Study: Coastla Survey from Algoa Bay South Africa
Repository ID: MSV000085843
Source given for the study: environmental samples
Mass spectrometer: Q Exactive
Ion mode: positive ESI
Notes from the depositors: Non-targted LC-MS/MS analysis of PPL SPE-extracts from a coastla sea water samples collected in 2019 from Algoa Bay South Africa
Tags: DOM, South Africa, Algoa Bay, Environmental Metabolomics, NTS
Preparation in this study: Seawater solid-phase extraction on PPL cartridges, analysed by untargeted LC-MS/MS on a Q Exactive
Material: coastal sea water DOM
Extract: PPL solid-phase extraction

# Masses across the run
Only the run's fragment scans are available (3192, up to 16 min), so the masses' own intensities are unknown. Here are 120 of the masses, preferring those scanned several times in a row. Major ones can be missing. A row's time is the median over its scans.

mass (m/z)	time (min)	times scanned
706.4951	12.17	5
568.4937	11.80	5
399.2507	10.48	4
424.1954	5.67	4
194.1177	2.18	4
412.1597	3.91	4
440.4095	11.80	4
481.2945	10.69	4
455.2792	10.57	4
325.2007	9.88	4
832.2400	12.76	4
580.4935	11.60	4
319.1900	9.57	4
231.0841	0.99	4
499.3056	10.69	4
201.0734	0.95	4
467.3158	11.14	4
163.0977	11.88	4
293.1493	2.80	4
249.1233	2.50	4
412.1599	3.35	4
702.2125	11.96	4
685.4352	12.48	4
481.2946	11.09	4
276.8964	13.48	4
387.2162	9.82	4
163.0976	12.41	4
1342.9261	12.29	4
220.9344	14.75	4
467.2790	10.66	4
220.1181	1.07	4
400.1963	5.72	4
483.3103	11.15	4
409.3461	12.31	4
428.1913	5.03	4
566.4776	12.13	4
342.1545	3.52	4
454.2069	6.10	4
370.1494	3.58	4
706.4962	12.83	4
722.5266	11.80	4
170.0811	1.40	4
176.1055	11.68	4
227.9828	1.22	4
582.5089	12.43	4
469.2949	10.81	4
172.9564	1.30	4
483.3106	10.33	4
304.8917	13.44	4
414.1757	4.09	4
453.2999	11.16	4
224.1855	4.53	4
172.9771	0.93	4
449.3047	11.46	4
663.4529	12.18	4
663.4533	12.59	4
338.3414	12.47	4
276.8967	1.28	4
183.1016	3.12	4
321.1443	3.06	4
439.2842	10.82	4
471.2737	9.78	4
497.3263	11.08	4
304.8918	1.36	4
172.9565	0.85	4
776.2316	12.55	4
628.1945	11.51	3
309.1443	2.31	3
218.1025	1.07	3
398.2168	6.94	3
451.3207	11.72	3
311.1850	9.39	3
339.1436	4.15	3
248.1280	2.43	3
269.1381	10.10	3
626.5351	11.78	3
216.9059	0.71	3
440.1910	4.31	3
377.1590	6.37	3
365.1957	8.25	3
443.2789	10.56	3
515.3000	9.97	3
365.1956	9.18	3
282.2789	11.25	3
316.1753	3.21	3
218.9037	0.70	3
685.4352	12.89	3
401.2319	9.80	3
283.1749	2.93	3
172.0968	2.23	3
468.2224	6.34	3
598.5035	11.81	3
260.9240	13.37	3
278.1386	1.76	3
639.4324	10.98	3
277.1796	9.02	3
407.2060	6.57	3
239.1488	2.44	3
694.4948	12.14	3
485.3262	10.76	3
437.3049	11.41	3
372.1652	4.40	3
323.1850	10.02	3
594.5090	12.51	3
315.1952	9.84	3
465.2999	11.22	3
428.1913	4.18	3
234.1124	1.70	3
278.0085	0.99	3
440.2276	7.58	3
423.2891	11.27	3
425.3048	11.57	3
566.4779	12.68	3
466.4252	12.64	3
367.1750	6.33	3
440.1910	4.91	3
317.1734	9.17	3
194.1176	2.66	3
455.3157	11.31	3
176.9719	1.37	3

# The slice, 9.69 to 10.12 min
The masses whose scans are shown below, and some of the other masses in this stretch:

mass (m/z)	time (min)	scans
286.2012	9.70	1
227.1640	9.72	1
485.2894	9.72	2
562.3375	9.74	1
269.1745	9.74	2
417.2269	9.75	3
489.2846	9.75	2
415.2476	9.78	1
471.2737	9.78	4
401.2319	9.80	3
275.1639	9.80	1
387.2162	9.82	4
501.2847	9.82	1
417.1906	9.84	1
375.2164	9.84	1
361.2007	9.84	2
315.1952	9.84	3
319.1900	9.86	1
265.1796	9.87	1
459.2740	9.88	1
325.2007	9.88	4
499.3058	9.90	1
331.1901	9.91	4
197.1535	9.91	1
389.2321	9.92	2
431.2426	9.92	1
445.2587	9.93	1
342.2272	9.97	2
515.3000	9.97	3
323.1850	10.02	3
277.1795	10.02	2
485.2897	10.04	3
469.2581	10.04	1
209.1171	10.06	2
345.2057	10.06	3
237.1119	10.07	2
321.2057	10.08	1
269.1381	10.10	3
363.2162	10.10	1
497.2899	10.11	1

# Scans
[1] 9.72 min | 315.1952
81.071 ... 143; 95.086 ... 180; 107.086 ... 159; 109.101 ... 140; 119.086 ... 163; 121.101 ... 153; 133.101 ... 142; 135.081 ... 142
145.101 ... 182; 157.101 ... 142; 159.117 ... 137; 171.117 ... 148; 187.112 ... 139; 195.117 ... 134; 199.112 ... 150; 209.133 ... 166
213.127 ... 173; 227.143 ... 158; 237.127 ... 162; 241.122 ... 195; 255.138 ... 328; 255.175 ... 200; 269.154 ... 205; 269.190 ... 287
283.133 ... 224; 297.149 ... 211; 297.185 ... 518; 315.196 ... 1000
Ion formula C20H27O3+; adduct and structure open.

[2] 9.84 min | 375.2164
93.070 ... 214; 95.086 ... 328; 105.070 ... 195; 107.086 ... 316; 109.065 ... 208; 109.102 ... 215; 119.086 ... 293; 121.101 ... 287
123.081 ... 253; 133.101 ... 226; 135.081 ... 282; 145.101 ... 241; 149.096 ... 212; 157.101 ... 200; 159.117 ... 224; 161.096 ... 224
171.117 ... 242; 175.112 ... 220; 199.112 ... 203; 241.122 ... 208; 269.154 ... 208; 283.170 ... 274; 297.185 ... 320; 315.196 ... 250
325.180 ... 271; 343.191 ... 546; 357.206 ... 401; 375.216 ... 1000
Ion formula C22H31O5+; adduct and structure open.

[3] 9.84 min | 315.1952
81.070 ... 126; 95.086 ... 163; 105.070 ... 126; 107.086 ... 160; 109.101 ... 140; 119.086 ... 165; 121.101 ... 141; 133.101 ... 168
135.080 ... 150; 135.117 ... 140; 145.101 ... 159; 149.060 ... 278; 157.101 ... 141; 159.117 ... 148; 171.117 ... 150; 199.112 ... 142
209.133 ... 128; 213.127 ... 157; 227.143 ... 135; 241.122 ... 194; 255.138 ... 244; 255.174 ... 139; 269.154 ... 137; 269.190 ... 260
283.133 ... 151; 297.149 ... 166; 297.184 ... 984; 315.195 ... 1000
Level 3: related to the [M+H-2H2O]+ ion of 7-hydroxy-10-(hydroxymethyl)-4,8,11,15-tetramethylbicyclo[11.2.0]pentadeca-4,8,14-trien-6-one, CC1=CC(=O)C(O)C(C)=CC(CO)C(C)CC2C=C(C)C2CC1, with +O2 (+31.9898 Da). Ion formula C20H27O3+. The link is tentative.

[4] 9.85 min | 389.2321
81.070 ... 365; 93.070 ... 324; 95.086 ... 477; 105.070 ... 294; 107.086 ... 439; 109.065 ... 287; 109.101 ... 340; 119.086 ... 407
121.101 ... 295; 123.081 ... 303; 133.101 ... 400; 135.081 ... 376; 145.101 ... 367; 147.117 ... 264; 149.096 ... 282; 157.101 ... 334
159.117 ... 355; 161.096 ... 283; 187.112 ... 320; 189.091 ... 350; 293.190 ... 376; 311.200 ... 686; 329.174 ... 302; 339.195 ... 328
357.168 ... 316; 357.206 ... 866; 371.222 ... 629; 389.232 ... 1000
Ion formula C23H33O5+; adduct and structure open.

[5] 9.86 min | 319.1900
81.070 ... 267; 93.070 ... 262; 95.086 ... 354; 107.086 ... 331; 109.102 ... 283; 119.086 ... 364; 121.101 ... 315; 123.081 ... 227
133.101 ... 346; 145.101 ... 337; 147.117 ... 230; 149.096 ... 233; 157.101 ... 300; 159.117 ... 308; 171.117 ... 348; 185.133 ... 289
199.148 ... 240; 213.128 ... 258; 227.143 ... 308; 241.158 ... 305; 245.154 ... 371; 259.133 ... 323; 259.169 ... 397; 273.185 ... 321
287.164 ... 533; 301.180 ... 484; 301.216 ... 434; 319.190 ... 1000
Ion formula C19H27O4+; adduct and structure open.

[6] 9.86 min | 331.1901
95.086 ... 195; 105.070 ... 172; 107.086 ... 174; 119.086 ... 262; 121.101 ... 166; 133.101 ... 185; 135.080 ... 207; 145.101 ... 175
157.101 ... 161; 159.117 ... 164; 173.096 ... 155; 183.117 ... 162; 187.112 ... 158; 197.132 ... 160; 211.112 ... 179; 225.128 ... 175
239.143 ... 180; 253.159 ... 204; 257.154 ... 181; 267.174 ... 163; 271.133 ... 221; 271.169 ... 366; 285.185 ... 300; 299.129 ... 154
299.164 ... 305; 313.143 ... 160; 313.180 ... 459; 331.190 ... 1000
Ion formula C20H27O4+; adduct and structure open.

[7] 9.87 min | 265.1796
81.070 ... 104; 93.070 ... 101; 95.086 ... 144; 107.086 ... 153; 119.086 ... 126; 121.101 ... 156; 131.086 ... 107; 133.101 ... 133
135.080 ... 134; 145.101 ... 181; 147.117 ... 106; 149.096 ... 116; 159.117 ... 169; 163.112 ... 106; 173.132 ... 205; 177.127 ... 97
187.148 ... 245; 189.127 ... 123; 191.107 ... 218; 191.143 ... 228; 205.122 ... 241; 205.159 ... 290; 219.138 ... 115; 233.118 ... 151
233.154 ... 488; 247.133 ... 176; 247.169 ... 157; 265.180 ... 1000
Likely formula C16H24O3 ([M+H]+, ion C16H25O3+).

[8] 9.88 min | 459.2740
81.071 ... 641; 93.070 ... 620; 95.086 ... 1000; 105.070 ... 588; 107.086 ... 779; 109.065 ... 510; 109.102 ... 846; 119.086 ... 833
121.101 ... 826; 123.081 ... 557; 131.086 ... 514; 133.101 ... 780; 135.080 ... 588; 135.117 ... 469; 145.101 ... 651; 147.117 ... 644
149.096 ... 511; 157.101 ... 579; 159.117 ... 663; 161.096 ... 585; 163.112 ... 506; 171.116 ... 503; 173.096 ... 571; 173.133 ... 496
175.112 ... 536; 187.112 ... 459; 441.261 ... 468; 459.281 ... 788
Ion formula C27H39O6+; adduct and structure open.

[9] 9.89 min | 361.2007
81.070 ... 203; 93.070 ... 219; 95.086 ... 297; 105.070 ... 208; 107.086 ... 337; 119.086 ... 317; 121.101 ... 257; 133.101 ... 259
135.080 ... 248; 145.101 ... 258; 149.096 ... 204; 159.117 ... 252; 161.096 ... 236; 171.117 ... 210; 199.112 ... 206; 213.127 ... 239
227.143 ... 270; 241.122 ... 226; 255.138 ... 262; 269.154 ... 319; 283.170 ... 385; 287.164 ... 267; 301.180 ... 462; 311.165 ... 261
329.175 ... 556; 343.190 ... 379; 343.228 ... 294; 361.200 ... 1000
Ion formula C21H29O5+; adduct and structure open.

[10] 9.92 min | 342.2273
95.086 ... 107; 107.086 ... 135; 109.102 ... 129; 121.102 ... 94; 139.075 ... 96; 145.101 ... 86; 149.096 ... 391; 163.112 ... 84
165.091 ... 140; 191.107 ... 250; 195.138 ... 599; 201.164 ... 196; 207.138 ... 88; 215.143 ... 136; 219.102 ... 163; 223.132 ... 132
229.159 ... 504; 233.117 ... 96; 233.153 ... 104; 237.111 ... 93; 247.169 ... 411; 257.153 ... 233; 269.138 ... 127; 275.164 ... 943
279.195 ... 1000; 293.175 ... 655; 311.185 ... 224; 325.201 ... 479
Ion formula C18H32NO5+; adduct and structure open.

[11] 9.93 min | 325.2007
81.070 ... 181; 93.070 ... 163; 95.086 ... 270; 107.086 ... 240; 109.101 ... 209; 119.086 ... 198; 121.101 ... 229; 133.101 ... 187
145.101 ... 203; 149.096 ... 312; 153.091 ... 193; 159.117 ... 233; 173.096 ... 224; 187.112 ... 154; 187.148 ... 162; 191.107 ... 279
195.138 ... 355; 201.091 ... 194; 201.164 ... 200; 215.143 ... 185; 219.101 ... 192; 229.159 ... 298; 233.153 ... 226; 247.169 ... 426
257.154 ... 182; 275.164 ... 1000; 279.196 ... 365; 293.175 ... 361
Precursor loses CH4O to 293.175, CH2O2 to 279.196. Likely formula C18H28O5 ([M+H]+, ion C18H29O5+).

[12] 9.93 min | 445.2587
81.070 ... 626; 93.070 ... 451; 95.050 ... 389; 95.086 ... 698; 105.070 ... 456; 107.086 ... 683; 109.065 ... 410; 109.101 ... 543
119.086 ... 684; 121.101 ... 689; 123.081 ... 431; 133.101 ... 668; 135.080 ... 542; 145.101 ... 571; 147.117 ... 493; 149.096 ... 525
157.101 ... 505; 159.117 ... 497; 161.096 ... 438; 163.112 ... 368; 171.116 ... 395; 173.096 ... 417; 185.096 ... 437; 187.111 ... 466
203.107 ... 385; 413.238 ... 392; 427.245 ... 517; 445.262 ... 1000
Ion formula C26H37O6+; adduct and structure open.

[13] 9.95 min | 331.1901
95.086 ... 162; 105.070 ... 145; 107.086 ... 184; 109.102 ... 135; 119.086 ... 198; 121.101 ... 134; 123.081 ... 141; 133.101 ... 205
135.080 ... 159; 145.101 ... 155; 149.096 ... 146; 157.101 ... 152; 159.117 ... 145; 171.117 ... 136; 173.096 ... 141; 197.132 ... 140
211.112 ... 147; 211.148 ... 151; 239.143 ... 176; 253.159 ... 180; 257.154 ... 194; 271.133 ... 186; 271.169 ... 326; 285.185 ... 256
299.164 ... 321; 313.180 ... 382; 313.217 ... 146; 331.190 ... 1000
Ion formula C20H27O4+; adduct and structure open.

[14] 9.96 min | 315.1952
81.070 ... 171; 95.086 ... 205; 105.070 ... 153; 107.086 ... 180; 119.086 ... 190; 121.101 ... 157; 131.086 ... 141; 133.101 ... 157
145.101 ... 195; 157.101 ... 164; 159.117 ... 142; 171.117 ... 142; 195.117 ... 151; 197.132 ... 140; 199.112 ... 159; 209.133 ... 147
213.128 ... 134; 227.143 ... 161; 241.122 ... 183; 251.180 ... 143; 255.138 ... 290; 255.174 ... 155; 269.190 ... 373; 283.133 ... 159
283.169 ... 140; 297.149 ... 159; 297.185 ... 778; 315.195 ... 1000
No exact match. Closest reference: 7-hydroxy-10-(hydroxymethyl)-4,8,11,15-tetramethylbicyclo[11.2.0]pentadeca-4,8,14-trien-6-one, CC1=CC(=O)C(O)C(C)=CC(CO)C(C)CC2C=C(C)C2CC1 ([M+H-2H2O]+ 283.2056), shifted by +31.9898 (+O2). Ion formula C20H27O3+. The formula is firmer than the structure.

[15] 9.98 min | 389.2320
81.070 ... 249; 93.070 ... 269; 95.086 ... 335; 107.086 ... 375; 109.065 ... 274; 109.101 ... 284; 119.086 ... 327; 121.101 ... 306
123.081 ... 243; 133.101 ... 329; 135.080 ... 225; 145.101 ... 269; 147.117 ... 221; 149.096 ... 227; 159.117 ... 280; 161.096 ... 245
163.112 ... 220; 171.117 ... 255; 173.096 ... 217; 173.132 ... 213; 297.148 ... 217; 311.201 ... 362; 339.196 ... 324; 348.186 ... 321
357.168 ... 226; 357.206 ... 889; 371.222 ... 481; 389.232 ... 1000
Ion formula C23H33O5+; adduct and structure open.

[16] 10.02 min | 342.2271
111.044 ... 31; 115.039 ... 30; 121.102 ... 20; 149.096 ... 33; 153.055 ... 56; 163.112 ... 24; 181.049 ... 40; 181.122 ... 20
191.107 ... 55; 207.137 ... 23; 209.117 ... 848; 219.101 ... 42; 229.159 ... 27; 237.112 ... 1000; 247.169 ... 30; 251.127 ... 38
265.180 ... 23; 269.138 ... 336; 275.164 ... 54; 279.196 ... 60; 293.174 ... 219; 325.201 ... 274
Precursor loses NH3 to 325.201. Likely formula C18H28O5 ([M+NH4]+, ion C18H32NO5+).

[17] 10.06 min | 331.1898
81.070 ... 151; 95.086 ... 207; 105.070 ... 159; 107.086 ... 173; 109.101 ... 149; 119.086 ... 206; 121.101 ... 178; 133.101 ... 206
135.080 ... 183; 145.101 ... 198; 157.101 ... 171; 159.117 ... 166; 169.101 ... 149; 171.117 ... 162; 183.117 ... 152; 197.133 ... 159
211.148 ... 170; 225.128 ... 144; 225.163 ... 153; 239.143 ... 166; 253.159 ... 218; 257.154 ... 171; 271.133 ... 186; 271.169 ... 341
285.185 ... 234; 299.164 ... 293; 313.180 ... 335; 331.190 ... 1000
Ion formula C20H27O4+; adduct and structure open.

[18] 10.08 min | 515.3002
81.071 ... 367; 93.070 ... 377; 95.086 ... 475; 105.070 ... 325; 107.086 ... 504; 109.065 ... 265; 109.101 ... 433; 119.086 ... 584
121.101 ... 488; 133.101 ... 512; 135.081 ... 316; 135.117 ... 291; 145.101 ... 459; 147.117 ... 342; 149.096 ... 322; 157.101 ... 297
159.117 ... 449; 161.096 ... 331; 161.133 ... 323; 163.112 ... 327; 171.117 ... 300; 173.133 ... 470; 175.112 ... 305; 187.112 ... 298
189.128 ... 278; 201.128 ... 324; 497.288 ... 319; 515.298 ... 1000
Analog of Atranone B (COC1=C(C(C)C)C2CC=C(C)C3OC(C)(O)C4C(=O)OC(=C(C)CCC2(C)OC1=O)C34); mass difference +68.0626, +C5H8. Formula C30H42O7, [M+H]+. Treat the relationship as a lead only.

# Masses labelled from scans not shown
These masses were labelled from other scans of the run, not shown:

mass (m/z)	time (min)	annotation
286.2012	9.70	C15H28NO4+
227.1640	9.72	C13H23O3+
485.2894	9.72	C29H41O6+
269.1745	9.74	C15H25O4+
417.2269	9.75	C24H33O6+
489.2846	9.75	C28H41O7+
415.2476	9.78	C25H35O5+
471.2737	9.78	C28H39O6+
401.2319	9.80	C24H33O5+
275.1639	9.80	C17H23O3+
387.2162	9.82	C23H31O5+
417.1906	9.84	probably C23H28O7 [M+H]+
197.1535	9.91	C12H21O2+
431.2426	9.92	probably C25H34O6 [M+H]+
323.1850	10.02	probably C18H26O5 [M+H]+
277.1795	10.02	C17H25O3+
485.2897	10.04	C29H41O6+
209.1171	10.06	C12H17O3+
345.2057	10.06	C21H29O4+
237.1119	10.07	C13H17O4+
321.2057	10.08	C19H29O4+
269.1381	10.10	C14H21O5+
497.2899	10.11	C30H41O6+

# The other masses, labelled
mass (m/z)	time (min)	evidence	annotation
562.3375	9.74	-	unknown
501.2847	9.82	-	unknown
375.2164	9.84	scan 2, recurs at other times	C22H31O5+ (perhaps background, or a peak's tail)
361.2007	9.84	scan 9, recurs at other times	C21H29O5+ (perhaps background, or a peak's tail)
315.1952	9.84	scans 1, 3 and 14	C20H27O3+
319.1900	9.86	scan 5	C19H27O4+
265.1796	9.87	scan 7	probably C16H24O3 [M+H]+
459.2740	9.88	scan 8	C27H39O6+
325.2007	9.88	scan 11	probably C18H28O5 [M+H]+
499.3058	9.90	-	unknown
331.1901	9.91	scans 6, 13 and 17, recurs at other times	C20H27O4+ (perhaps background, or a peak's tail)
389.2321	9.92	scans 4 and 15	C23H33O5+
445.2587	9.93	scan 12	C26H37O6+
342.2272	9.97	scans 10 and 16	probably C18H28O5 [M+NH4]+
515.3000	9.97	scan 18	probably C30H42O7 [M+H]+
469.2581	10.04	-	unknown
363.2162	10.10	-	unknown